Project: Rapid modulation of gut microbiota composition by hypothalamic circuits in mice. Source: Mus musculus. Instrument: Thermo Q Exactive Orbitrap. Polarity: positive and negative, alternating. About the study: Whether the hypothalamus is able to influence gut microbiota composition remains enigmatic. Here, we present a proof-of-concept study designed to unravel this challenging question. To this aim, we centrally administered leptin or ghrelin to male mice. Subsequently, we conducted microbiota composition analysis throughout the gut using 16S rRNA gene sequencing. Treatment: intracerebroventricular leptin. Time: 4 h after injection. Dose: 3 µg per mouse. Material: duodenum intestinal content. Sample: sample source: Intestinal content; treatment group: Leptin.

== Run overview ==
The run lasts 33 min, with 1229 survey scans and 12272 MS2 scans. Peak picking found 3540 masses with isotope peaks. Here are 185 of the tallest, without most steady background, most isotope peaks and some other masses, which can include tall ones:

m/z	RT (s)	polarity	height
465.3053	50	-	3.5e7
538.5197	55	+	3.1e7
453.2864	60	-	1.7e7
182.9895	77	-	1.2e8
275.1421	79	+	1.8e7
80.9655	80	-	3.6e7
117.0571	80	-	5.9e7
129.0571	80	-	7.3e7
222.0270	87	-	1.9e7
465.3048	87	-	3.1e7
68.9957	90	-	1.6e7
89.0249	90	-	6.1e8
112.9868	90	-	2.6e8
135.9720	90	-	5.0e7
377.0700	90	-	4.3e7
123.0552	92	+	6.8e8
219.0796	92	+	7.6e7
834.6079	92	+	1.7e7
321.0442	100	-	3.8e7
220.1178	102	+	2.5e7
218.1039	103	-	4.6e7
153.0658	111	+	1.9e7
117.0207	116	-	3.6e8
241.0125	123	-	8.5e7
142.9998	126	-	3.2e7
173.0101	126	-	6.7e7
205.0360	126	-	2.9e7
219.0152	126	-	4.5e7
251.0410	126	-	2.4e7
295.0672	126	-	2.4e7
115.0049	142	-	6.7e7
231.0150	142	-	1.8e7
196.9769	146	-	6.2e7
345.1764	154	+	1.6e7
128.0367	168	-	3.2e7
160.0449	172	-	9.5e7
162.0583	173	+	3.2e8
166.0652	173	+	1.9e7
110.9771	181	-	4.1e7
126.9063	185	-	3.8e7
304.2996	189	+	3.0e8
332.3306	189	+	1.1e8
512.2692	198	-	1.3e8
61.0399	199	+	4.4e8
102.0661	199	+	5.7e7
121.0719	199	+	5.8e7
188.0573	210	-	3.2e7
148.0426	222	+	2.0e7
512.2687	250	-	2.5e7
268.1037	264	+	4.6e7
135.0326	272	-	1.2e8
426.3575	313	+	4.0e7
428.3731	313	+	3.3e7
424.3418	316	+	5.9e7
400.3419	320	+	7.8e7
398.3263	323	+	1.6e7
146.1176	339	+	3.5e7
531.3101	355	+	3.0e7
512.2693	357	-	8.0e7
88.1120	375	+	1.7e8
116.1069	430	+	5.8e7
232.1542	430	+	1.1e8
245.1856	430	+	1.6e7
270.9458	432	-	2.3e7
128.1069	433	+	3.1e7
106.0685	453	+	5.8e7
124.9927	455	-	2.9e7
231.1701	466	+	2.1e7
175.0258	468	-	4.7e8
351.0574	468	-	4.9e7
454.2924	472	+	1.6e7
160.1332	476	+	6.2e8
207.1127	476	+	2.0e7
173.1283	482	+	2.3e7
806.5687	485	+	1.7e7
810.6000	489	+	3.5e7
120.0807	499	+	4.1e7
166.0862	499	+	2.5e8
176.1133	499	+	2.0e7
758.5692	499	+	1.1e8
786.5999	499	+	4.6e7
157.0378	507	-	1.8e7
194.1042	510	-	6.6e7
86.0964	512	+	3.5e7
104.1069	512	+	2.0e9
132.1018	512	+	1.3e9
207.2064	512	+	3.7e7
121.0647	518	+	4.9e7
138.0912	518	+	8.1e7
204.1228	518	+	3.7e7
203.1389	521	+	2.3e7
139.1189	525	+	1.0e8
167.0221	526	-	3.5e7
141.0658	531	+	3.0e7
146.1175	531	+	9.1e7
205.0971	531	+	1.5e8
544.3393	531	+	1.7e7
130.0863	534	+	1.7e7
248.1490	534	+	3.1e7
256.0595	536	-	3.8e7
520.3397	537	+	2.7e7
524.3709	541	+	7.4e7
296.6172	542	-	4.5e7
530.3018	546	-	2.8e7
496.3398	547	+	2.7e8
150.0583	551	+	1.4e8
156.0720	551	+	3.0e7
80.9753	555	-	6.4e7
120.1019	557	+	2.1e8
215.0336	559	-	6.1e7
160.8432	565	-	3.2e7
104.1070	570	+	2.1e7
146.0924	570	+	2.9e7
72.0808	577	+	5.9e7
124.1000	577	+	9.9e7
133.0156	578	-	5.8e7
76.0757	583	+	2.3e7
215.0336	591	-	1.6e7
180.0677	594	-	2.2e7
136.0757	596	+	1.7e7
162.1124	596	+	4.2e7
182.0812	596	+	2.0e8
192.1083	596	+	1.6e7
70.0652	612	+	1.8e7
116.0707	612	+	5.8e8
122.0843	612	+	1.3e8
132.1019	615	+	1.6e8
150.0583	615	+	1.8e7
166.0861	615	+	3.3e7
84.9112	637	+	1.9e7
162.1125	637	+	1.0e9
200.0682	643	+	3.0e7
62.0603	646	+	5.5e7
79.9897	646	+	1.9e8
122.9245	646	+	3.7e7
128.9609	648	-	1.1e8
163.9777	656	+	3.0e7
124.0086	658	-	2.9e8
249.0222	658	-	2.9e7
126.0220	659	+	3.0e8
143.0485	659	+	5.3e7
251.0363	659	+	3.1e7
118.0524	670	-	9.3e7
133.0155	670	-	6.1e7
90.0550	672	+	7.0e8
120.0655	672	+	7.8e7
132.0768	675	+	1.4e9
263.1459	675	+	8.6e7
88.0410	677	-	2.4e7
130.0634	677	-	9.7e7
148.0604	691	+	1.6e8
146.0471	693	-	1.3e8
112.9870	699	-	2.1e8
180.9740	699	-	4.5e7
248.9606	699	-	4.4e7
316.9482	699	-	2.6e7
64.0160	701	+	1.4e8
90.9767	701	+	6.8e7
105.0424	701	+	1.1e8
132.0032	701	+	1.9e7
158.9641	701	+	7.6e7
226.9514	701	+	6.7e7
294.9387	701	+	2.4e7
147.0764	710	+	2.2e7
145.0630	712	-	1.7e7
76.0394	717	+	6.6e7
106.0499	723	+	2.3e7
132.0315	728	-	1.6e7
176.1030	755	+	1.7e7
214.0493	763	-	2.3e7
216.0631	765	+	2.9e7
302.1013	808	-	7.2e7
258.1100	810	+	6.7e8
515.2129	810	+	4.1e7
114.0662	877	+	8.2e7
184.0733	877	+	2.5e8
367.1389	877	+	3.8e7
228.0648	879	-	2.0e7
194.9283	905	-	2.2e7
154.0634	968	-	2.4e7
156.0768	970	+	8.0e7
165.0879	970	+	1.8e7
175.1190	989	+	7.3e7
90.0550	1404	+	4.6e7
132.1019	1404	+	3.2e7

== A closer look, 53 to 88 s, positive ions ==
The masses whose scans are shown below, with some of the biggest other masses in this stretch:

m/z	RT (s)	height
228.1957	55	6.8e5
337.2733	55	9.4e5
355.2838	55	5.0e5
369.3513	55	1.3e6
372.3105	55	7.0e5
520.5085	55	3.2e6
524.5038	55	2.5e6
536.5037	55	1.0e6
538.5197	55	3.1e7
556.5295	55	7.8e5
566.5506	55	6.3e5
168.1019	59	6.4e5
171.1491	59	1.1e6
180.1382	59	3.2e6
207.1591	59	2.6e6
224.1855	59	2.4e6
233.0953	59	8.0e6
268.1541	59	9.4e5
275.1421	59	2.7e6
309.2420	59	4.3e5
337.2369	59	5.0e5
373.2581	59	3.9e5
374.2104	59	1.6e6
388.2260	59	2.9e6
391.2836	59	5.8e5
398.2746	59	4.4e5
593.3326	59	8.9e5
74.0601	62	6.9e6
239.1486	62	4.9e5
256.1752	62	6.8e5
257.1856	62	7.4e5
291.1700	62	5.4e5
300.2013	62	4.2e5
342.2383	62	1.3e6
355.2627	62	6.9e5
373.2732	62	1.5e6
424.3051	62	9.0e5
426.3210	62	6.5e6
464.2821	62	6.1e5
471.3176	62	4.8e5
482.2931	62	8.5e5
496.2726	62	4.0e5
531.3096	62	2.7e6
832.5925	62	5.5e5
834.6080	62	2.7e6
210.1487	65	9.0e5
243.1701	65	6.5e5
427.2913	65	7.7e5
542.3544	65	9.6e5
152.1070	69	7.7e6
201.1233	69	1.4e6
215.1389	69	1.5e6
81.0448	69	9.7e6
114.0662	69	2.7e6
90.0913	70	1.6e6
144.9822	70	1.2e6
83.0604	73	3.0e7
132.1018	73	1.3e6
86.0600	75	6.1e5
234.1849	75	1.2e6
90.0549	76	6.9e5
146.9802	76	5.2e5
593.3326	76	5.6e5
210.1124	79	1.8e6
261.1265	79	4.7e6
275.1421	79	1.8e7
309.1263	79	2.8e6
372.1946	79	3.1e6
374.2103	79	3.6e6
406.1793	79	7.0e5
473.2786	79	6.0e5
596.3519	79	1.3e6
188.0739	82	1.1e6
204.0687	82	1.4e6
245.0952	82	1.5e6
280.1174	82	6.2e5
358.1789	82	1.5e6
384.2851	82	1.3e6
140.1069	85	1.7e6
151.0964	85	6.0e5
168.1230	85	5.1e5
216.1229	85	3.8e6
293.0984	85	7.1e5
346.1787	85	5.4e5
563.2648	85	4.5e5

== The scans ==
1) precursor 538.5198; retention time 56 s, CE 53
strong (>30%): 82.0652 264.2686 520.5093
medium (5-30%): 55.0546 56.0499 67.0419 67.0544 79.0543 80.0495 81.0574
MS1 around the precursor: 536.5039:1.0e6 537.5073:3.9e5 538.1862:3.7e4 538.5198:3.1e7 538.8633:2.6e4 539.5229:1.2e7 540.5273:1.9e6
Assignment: Lipid: Cer 18:1;O2/16:0 (C34H67NO3, [M+H]+).
Peak assignments:
55.0546: C4H7+
56.0499: C3H6N+
67.0544: C5H7+
79.0543: C6H7+
80.0495: C5H6N+
82.0652: C5H8N+
264.2686: C18H34N+
520.5093: C34H66NO2+ loss of H2O

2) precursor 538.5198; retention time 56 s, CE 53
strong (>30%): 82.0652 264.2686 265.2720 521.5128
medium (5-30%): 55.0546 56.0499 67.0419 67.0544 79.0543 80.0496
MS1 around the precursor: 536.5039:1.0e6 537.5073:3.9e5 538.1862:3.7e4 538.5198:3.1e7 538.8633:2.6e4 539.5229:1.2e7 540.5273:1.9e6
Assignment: Ion formula C34H68NO3+; adduct and structure open. Likely class: Sphingolipids.
Peak assignments:
55.0546: C4H7+
56.0499: C3H6N+
67.0544: C5H7+
79.0543: C6H7+
80.0496: C5H6N+
82.0652: C5H8N+
264.2686: C18H34N+

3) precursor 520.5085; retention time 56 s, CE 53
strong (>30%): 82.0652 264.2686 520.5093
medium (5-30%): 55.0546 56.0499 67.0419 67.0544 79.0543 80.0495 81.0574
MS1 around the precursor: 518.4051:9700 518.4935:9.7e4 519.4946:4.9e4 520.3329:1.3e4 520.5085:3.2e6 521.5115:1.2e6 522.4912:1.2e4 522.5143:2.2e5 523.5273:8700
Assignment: Appears at about the same time as scan 1, and the two masses fit one molecule, C34H67NO3, as [M+H]+ there and [M+H-H2O]+ here. That would make the ion C34H66NO2+.
Peak assignments:
55.0546: C4H7+
56.0499: C3H6N+
67.0544: C5H7+
79.0543: C6H7+
80.0495: C5H6N+
82.0652: C5H8N+
264.2686: C18H34N+
520.5093: precursor

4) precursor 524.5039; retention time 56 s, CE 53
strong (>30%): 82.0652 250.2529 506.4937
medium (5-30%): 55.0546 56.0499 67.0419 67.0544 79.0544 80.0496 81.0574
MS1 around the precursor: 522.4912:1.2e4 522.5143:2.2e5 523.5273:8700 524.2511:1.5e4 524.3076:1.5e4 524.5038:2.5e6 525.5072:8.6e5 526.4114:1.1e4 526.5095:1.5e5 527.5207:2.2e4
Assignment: Likely formula C33H65NO3 ([M+H]+, ion C33H66NO3+). Likely class: Sphingolipids.
Peak assignments:
55.0546: C4H7+
56.0499: C3H6N+
67.0544: C5H7+
79.0544: C6H7+
80.0496: C5H6N+
82.0652: C5H8N+
250.2529: C17H32N+
506.4937: C33H64NO2+ loss of H2O

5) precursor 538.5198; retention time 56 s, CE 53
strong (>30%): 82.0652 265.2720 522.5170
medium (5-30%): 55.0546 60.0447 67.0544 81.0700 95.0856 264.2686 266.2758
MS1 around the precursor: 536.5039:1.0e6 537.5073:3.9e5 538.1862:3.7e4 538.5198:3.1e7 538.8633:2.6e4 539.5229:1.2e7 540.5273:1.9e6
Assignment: Ion formula C34H68NO3+; adduct and structure open.
Peak assignments:
55.0546: C4H7+
60.0447: C2H6NO+
67.0544: C5H7+
81.0700: C6H9+
82.0652: C5H8N+
95.0856: C7H11+
264.2686: C18H34N+

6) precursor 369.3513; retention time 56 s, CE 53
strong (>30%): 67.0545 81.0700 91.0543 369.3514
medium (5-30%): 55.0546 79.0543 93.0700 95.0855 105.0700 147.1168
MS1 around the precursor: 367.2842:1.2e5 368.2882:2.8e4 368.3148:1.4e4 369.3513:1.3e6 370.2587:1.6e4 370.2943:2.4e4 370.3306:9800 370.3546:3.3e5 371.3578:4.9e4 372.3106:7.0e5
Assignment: Ion formula C27H45+; adduct and structure open.
Peak assignments:
55.0546: C4H7+
67.0545: C5H7+
79.0543: C6H7+
81.0700: C6H9+
91.0543: C7H7+
93.0700: C7H9+
95.0855: C7H11+
105.0700: C8H9+
147.1168: C11H15+
369.3514: precursor

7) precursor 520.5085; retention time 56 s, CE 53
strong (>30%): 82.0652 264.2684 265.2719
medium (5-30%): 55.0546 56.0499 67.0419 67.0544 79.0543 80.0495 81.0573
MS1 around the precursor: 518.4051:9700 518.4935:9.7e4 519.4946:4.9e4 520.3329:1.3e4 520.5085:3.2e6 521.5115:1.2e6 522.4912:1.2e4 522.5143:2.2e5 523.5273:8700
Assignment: Appears at about the same time as scan 1, and the two masses fit one molecule, C34H67NO3, as [M+H]+ there and [M+H-H2O]+ here. So this ion is probably C34H66NO2+.
Peak assignments:
55.0546: C4H7+
56.0499: C3H6N+
67.0544: C5H7+
79.0543: C6H7+
80.0495: C5H6N+
82.0652: C5H8N+
264.2684: C18H34N+

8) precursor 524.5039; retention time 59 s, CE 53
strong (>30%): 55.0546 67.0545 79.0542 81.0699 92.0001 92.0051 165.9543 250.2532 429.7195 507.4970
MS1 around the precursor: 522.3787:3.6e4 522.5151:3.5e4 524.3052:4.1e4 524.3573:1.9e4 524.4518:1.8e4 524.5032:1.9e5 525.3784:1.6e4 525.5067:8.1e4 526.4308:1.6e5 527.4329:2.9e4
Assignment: Ion formula C33H66NO3+; adduct and structure open. A better scan would help confirm this.

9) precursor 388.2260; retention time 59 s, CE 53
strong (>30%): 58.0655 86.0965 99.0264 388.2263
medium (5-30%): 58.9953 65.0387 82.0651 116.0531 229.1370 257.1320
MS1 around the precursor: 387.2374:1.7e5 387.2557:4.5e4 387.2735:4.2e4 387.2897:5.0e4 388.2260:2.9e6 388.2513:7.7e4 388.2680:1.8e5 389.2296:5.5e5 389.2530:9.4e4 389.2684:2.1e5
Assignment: Formula candidates: C18H34N3O4S+, score 0.63. Top candidate: [M+H]+ of C18H33N3O4S. If C18H34N3O4S+: peaks explained: 257.1320 C12H21N2O2S+, 229.1370 C11H21N2OS+, 116.0531 C5H10NS+, 99.0264 C5H7S+, 86.0965 C5H12N+, 82.0651 C5H8N+, 65.0387 C5H5+, 58.9953 C2H3S+, 58.0655 C3H8N+.

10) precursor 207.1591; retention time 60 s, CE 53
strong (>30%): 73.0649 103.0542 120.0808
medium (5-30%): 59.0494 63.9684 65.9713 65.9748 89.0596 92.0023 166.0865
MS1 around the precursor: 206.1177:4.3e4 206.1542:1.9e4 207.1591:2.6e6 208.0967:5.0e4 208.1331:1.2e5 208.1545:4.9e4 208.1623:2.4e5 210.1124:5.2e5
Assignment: By mass alone: 120.0808 C8H10N+, 89.0596 C4H9O2+, 73.0649 C4H9O+, 59.0494 C3H7O+.

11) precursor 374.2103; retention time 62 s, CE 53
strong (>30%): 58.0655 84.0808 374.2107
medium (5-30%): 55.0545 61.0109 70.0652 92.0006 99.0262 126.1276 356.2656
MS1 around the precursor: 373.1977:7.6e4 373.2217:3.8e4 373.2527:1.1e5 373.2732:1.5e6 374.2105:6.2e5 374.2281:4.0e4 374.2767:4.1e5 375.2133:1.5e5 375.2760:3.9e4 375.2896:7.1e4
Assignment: By mass alone: 126.1276 C8H16N+, 84.0808 C5H10N+, 70.0652 C4H8N+, 58.0655 C3H8N+, 55.0545 C4H7+. Formula candidates: C17H32N3O4S+, score 0.27.

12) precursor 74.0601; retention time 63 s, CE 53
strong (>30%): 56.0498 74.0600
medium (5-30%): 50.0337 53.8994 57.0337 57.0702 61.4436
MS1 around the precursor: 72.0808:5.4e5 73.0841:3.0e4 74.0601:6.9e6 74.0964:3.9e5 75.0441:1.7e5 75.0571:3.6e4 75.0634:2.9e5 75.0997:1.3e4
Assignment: [M+H]+ of C3H7NO; best candidate, uncertain: Aminoacetone, CC(=O)CN.
Peak assignments:
56.0498: C3H6N+ loss of H2O
57.0337: C3H5O+ loss of NH3
74.0600: precursor
Structure candidates for C3H7NO [M+H]+, most likely first:
Aminoacetone, CC(=O)CN: 50%
something else: 50%

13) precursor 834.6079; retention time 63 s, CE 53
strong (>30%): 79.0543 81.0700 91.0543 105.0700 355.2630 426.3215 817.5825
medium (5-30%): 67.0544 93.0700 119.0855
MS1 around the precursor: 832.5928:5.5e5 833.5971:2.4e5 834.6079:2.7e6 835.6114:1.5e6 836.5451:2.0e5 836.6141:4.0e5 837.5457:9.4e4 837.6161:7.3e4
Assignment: [2M+NH4]+ of C24H40O5; probably cholic acid, CC(CCC(=O)O)C1CCC2C3C(O)CC4CC(O)CCC4(C)C3CC(O)C12C or a near isomer. Likely class: Steroids and steroid derivatives. Another ion of the same compound would help confirm this.
Peak assignments:
67.0544: C5H7+
79.0543: C6H7+
81.0700: C6H9+
91.0543: C7H7+
93.0700: C7H9+
105.0700: C8H9+
119.0855: C9H11+
355.2630: C24H35O2+
426.3215: C24H44NO5+
817.5825: C48H81O10+ loss of NH3

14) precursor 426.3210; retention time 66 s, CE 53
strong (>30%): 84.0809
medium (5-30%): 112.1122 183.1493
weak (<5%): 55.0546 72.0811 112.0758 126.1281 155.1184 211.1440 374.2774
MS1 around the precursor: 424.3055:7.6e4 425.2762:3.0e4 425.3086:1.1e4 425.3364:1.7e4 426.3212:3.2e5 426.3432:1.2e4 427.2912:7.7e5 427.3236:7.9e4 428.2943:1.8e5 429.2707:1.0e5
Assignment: Elutes with scan 13, and the two masses fit one molecule, C24H40O5, as [2M+NH4]+ there and [M+NH4]+ here. The ion is then C24H44NO5+.

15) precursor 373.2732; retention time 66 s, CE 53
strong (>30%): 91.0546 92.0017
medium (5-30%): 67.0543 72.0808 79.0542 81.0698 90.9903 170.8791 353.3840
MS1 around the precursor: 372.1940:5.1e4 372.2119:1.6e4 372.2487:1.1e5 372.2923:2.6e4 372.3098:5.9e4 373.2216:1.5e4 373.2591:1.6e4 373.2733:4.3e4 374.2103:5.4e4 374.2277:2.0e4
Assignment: Comes out with scan 13, and the two masses fit one molecule, C24H40O5, as [2M+NH4]+ there and [M+H-2H2O]+ here. So this ion is probably C24H37O3+.

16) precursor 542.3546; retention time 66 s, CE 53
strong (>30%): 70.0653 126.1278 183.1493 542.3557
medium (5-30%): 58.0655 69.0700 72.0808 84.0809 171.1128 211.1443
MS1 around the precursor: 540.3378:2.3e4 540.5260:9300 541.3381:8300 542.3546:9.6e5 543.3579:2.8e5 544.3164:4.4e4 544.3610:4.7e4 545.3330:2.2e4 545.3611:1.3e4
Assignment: Best ion formula, uncertain: C26H48N5O7+.
Peak assignments:
58.0655: C3H8N+
69.0700: C5H9+
70.0653: C4H8N+
72.0808: C4H10N+
84.0809: C5H10N+
126.1278: C8H16N+
171.1128: C8H15N2O2+
183.1493: C10H19N2O+
211.1443: C11H19N2O2+
542.3557: precursor

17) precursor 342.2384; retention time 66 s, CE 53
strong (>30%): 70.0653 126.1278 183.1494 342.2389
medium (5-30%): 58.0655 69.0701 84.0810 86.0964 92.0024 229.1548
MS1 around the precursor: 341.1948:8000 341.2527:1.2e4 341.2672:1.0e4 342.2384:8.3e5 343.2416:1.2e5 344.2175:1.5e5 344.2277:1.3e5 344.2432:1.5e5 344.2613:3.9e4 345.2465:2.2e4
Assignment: Formula candidates: C17H32N3O4+, score 0.71. Top candidate: [M+H]+ of C17H31N3O4. If C17H32N3O4+: assigned ions: 229.1548 C11H21N2O3+, 183.1494 C10H19N2O+, 126.1278 C8H16N+, 86.0964 C5H12N+, 84.0810 C5H10N+, 70.0653 C4H8N+, 69.0701 C5H9+, 58.0655 C3H8N+. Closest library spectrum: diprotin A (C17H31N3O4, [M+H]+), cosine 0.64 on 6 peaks; too weak to name it.

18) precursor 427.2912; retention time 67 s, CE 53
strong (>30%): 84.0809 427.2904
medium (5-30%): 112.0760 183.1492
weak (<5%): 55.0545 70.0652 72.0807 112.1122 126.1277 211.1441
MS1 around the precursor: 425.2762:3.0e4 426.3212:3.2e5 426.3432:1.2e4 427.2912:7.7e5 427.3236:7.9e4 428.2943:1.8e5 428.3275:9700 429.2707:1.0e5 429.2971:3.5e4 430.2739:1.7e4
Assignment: Formula candidates: C21H39N4O5+, score 0.66. Top candidate: [M+H]+ of C21H38N4O5. If C21H39N4O5+: assigned product ions: 211.1441 C11H19N2O2+, 183.1492 C10H19N2O+, 112.0760 C6H10NO+, 84.0809 C5H10N+.

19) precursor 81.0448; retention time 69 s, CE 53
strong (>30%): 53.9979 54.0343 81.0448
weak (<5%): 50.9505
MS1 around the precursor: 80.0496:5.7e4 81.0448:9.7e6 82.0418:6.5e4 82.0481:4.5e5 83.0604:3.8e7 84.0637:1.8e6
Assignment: Likely formula C4H4N2 ([M+H]+, ion C4H5N2+).
Peak assignments:
54.0343: C3H4N+ loss of HCN
81.0448: precursor
Structure candidates for C4H4N2 [M+H]+, most likely first:
Pyrimidine, c1cncnc1: 29%
Pyridazine, c1ccnnc1: 7%
Pyrazine, c1cnccn1: 7%
something else: 57%

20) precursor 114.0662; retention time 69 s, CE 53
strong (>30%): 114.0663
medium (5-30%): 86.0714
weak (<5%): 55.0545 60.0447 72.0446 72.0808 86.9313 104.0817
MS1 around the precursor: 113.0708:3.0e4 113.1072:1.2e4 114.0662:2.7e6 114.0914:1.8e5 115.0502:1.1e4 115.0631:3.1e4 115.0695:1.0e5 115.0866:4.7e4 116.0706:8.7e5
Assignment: Tentatively Creatinine, CN1CC(=O)NC1=N or a related isomer (C4H7N3O, [M+H]+).
Peak assignments:
60.0447: C2H6NO+ loss of C2H2N2
72.0446: C3H6NO+ loss of CH2N2
86.0714: C3H8N3+ loss of CO
114.0663: precursor
Structure candidates, most likely first:
Creatinine, CN1CC(=O)NC1=N as [M+H]+: 33%
Creatine, CN(CC(=O)O)C(=N)N as [M+H-H2O]+: 6%
something else: 61%

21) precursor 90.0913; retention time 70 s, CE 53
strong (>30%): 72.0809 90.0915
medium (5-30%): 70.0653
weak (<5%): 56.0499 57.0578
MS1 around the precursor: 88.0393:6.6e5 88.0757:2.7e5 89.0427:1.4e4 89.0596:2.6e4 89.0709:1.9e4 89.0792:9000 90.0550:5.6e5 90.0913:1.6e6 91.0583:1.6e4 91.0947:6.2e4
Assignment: [M+H]+ of C4H11NO, probably Dimethylethanolamine, CN(C)CCO. Likely class: Organonitrogen compounds.
Peak assignments:
72.0809: C4H10N+ loss of H2O
90.0915: precursor
Structure candidates for C4H11NO [M+H]+, most likely first:
Dimethylethanolamine, CN(C)CCO: 77%
something else: 23%

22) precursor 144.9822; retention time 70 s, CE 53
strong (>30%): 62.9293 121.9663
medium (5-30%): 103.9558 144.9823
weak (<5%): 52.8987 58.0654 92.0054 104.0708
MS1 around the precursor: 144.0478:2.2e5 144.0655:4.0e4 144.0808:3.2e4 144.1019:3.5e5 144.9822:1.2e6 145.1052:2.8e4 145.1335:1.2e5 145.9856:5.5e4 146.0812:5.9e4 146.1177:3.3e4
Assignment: Likely inorganic or metal-containing ion.

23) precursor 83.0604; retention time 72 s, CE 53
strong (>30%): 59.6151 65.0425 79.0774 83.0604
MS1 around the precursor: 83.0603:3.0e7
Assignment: Best ion formula, uncertain: C4H7N2+. A better scan would help confirm this.

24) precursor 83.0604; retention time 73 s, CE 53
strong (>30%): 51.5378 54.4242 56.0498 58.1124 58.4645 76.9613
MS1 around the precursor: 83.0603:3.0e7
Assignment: Ion formula C4H7N2+; adduct and structure open. A better scan would help confirm this. Some main peaks are unassigned, so the spectrum may be mixed.

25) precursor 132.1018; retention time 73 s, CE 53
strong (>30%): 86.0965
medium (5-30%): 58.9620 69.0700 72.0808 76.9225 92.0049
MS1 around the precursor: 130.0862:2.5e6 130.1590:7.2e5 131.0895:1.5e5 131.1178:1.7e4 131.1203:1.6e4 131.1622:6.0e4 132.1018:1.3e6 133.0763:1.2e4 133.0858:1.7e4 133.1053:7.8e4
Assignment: Tentatively Leucine, CC(C)CC(N)C(=O)O or a related isomer (C6H13NO2, [M+H]+). Likely class: Carboxylic acids and derivatives.
Peak assignments:
69.0700: C5H9+ loss of CH5NO2
72.0808: C4H10N+ loss of C2H4O2
86.0965: C5H12N+ loss of CH2O2
Structure candidates for C6H13NO2 [M+H]+, most likely first:
Leucine, CC(C)CC(N)C(=O)O: 28%
Isoleucine, CCC(C)C(N)C(=O)O: 9%
something else: 63%

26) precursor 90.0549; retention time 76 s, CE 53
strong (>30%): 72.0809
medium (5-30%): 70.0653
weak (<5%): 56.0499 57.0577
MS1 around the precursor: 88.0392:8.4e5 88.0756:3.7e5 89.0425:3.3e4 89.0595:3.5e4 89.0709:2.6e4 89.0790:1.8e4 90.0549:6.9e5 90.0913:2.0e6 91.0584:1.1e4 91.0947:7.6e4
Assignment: Ion formula C3H8NO2+; adduct and structure open. Some main peaks are unassigned, so the spectrum may be mixed. The spectrum may be mixed.

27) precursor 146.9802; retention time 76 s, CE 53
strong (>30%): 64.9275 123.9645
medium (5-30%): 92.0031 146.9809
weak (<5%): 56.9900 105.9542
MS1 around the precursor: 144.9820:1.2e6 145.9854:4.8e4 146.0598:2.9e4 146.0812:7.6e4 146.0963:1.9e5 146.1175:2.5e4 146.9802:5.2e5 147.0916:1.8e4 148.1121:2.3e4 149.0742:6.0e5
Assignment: Likely inorganic or metal-containing ion.

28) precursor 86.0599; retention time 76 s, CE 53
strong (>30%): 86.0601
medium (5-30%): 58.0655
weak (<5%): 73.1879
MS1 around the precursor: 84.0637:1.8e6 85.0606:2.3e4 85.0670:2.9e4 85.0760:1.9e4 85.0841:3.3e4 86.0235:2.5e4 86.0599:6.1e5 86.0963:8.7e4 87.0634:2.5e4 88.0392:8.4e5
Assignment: Ion formula C4H8NO+; adduct and structure open. A better scan would help confirm this.
Peak assignments:
58.0655: C3H8N+ loss of CO
86.0601: precursor

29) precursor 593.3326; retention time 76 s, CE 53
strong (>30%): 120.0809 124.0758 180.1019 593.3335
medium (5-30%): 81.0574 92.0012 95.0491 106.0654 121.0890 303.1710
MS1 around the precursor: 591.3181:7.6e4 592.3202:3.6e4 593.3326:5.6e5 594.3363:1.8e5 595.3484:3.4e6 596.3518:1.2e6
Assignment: Likely formula C33H44N4O6 ([M+H]+, ion C33H45N4O6+). Likely class: Tetrapyrroles and derivatives.
Peak assignments:
92.0012: C4N2O+•
95.0491: C6H7O+
106.0654: C7H8N+
120.0809: C8H10N+
121.0890: C8H11N+•
124.0758: C7H10NO+
180.1019: C10H14NO2+
303.1710: C17H23N2O3+
593.3335: precursor
Structure candidates for C33H44N4O6 [M+H]+, most likely first:
Urobilinogen, CCC1=C(C)C(Cc2[nH]c(Cc3[nH]c(CC4NC(=O)C(C)=C4CC)c(C)c3CCC(=O)O)c(CCC(=O)O)c2C)NC1=O: 52%
CCC1=C(C)C(Cc2[nH]c(Cc3[nH]c(CC4NC(=O)C(CC)=C4C)c(C)c3CCC(=O)O)c(CCC(=O)O)c2C)NC1=O: 7%
something else: 41%

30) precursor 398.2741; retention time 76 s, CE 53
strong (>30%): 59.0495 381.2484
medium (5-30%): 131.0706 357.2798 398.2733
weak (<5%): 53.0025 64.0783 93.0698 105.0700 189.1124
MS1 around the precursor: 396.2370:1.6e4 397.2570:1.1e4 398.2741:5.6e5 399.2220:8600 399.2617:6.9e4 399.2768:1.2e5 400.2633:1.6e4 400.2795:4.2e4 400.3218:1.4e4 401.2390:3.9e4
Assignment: Likely formula C18H36O8 ([M+NH4]+, ion C18H40NO8+).
Peak assignments:
53.0025: C3HO+
59.0495: C3H7O+
93.0698: C7H9+
105.0700: C8H9+
131.0706: C6H11O3+
189.1124: C9H17O4+
381.2484: C18H37O8+ loss of NH3
398.2733: precursor

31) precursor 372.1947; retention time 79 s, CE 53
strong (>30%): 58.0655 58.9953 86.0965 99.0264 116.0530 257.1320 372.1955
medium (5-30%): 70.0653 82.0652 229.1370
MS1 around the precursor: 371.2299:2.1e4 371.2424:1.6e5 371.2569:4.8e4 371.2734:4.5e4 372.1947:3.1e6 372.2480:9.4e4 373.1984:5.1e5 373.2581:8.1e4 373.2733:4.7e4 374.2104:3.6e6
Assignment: Formula candidates: C17H30N3O4S+, score 0.84. Top candidate: [M+H]+ of C17H29N3O4S. If C17H30N3O4S+: assigned product ions: 257.1320 C12H21N2O2S+, 229.1370 C11H21N2OS+, 116.0530 C5H10NS+, 99.0264 C5H7S+, 86.0965 C5H12N+, 82.0652 C5H8N+, 70.0653 C4H8N+, 58.9953 C2H3S+, 58.0655 C3H8N+.

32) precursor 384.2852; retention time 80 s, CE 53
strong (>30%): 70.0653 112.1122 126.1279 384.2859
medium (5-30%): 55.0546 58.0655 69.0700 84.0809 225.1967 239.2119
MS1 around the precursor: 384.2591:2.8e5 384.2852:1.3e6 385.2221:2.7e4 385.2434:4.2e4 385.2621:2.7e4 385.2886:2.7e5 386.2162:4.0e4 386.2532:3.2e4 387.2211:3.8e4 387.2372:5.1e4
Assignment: Formula candidates: C20H38N3O4+, score 0.75. Top candidate: [M+H]+ of C20H37N3O4. If C20H38N3O4+: fragments: 239.2119 C14H27N2O+, 225.1967 C13H25N2O+, 126.1279 C8H16N+, 112.1122 C7H14N+, 84.0809 C5H10N+, 70.0653 C4H8N+, 69.0700 C5H9+, 58.0655 C3H8N+, 55.0546 C4H7+.

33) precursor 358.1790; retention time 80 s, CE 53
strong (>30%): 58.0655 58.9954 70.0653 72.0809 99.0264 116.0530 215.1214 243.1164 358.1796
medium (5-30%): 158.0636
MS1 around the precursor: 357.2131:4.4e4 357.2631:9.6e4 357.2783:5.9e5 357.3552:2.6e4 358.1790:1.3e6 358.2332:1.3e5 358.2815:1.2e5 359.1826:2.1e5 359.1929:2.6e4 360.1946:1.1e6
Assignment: Formula candidates: C16H28N3O4S+, score 0.54. Top candidate: [M+H]+ of C16H27N3O4S. If C16H28N3O4S+: fragments: 243.1164 C11H19N2O2S+, 215.1214 C10H19N2OS+, 158.0636 C7H12NOS+, 116.0530 C5H10NS+, 99.0264 C5H7S+, 72.0809 C4H10N+, 70.0653 C4H8N+, 58.9954 C2H3S+, 58.0655 C3H8N+.

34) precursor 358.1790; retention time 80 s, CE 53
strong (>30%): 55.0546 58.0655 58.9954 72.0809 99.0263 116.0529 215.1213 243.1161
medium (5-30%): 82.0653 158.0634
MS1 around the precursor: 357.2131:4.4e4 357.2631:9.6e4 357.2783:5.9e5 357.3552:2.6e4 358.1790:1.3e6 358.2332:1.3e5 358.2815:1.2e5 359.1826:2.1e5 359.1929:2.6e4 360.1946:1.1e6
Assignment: By mass alone: 82.0653 C5H8N+, 72.0809 C4H10N+, 58.0655 C3H8N+, 55.0546 C4H7+. Formula candidates: C16H28N3O4S+, score 0.43.

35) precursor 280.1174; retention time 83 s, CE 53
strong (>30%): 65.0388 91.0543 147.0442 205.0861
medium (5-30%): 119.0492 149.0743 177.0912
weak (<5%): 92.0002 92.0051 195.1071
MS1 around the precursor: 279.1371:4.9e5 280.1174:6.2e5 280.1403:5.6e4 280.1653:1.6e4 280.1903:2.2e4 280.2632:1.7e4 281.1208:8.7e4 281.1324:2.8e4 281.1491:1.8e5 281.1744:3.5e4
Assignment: Neutral losses: C2H5NO2 to 205.0861. Formula candidates: C14H18NO5+, score 0.55. Top candidate: [M+H]+ of C14H17NO5. If C14H18NO5+: fragment formulas: 205.0861 C12H13O3+, 177.0912 C11H13O2+, 147.0442 C9H7O2+, 119.0492 C8H7O+, 91.0543 C7H7+, 65.0388 C5H5+.

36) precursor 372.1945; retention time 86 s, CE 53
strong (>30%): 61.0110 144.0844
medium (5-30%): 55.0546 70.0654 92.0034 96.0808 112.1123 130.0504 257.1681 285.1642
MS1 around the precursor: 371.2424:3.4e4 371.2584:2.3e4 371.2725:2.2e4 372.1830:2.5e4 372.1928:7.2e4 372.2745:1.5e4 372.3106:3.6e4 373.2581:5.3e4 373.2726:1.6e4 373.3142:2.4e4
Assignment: By mass alone: 130.0504 C5H8NO3+, 112.1123 C7H14N+, 96.0808 C6H10N+, 70.0654 C4H8N+, 55.0546 C4H7+. Formula candidates: C17H30N3O4S+, score 0.20. The spectrum may be mixed.

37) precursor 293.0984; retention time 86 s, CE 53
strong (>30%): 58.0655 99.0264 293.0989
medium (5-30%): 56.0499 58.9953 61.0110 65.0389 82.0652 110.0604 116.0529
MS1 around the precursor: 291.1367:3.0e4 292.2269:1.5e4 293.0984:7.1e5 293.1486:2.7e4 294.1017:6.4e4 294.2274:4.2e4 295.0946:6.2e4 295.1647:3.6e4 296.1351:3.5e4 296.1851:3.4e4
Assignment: Best ion formula, uncertain: C11H21N2O3S2+.
Peak assignments:
56.0499: C3H6N+
58.0655: C3H8N+
58.9953: C2H3S+
61.0110: C2H5S+
65.0389: C5H5+
82.0652: C5H8N+
99.0264: C5H7S+
110.0604: C6H8NO+
116.0529: C5H10NS+
293.0989: precursor
Structure candidates for C11H20N2O3S2 [M+H]+, most likely first:
CSCCC(NC(=O)C1CSC(C)(C)N1)C(=O)O (in silico): 16%
something else: 84%

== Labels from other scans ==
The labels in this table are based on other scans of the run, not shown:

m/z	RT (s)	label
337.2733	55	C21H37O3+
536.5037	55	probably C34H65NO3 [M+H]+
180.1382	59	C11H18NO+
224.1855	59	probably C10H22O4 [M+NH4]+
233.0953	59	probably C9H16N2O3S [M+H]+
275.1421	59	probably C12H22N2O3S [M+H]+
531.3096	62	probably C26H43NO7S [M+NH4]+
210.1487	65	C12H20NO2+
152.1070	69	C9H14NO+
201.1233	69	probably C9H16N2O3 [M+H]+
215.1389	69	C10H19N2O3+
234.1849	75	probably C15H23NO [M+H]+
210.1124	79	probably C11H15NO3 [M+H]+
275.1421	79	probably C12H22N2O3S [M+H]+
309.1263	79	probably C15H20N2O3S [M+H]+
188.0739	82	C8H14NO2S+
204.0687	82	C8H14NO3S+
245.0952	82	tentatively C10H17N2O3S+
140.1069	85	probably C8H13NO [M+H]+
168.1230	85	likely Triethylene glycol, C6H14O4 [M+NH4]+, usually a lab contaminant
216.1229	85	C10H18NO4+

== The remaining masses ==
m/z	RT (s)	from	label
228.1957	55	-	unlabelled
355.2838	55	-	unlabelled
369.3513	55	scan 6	C27H45+
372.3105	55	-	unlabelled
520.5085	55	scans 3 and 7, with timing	probably [M+H-H2O]+ of the molecule that gives 538.5197 (Cer 18:1;O2/16:0)
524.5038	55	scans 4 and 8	probably C33H65NO3 [M+H]+
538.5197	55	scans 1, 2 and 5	Cer 18:1;O2/16:0, C34H67NO3 [M+H]+
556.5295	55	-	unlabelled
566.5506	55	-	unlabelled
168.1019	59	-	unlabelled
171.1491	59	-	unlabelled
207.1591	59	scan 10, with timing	probably [M+H]+ of the molecule that gives 224.1855 (C10H22O4)
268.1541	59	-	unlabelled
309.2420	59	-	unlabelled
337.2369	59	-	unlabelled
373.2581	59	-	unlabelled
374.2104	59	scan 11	unlabelled
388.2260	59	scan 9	unlabelled
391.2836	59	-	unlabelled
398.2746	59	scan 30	probably C18H36O8 [M+NH4]+
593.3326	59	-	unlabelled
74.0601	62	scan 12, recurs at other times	tentatively Aminoacetone, C3H7NO [M+H]+ (perhaps background, or a peak's tail)
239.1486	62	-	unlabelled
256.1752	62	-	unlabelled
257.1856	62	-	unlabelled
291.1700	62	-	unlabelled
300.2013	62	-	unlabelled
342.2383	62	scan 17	unlabelled
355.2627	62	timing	probably an in-source fragment of the molecule that gives 834.6080 (likely cholic acid or an isomer)
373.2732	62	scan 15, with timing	probably [M+H-2H2O]+ of the molecule that gives 834.6080 (likely cholic acid or an isomer)
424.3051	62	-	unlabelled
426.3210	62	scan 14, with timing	probably [M+NH4]+ of the molecule that gives 834.6080 (likely cholic acid or an isomer)
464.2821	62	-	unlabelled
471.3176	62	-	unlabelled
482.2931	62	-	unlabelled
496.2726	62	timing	probably [M+H-H2O]+ of the molecule that gives 531.3096 (C26H43NO7S)
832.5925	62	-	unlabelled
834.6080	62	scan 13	likely cholic acid or an isomer, C24H40O5 [2M+NH4]+
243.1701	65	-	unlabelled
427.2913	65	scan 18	unlabelled
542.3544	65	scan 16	tentatively C26H48N5O7+
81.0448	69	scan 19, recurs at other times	probably C4H4N2 [M+H]+ (perhaps background, or a peak's tail)
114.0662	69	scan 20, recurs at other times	tentatively Creatinine or an isomer, C4H7N3O [M+H]+ (perhaps background, or a peak's tail)
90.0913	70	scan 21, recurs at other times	likely Dimethylethanolamine, C4H11NO [M+H]+ (perhaps background, or a peak's tail)
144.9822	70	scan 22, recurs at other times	probably an inorganic or metal-containing ion (perhaps background, or a peak's tail)
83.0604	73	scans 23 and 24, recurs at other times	tentatively C4H7N2+ (perhaps background, or a peak's tail)
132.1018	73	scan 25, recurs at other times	tentatively Leucine or an isomer, C6H13NO2 [M+H]+ (perhaps background, or a peak's tail)
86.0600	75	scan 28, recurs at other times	probably C4H8NO+ (perhaps background, or a peak's tail)
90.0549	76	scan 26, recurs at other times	probably C3H8NO2+ (the spectrum may be mixed) (perhaps background, or a peak's tail)
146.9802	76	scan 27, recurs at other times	probably an inorganic or metal-containing ion (perhaps background, or a peak's tail)
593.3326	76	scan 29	probably C33H44N4O6 [M+H]+
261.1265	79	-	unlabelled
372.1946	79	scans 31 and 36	unlabelled
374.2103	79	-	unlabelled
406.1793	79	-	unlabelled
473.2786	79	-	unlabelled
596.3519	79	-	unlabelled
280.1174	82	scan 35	unlabelled
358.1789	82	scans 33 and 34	unlabelled
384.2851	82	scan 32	unlabelled
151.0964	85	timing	probably [M+H]+ of the molecule that gives 168.1230 (likely Triethylene glycol), usually a lab contaminant
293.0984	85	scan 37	tentatively C11H21N2O3S2+
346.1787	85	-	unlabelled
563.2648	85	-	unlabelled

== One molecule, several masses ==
- At 55 s, 2 masses probably come from one molecule, Cer 18:1;O2/16:0 (C34H67NO3): 538.5197 [M+H]+ and 520.5085 [M+H-H2O]+.
- At 59 s, 2 masses probably come from one molecule, C10H22O4: 224.1855 [M+NH4]+ and 207.1591 [M+H]+.
- At 62 s, 4 masses probably come from one molecule, likely cholic acid or an isomer (C24H40O5): 834.6080 [2M+NH4]+, 426.3210 [M+NH4]+, 373.2732 [M+H-2H2O]+ and 355.2627 fragment.
- At 62 s, 2 masses probably come from one molecule, C26H43NO7S: 531.3096 [M+NH4]+ and 496.2726 [M+H-H2O]+.
- At 85 s, 2 masses probably come from one molecule, likely Triethylene glycol (C6H14O4), usually a lab contaminant: 168.1230 [M+NH4]+ and 151.0964 [M+H]+.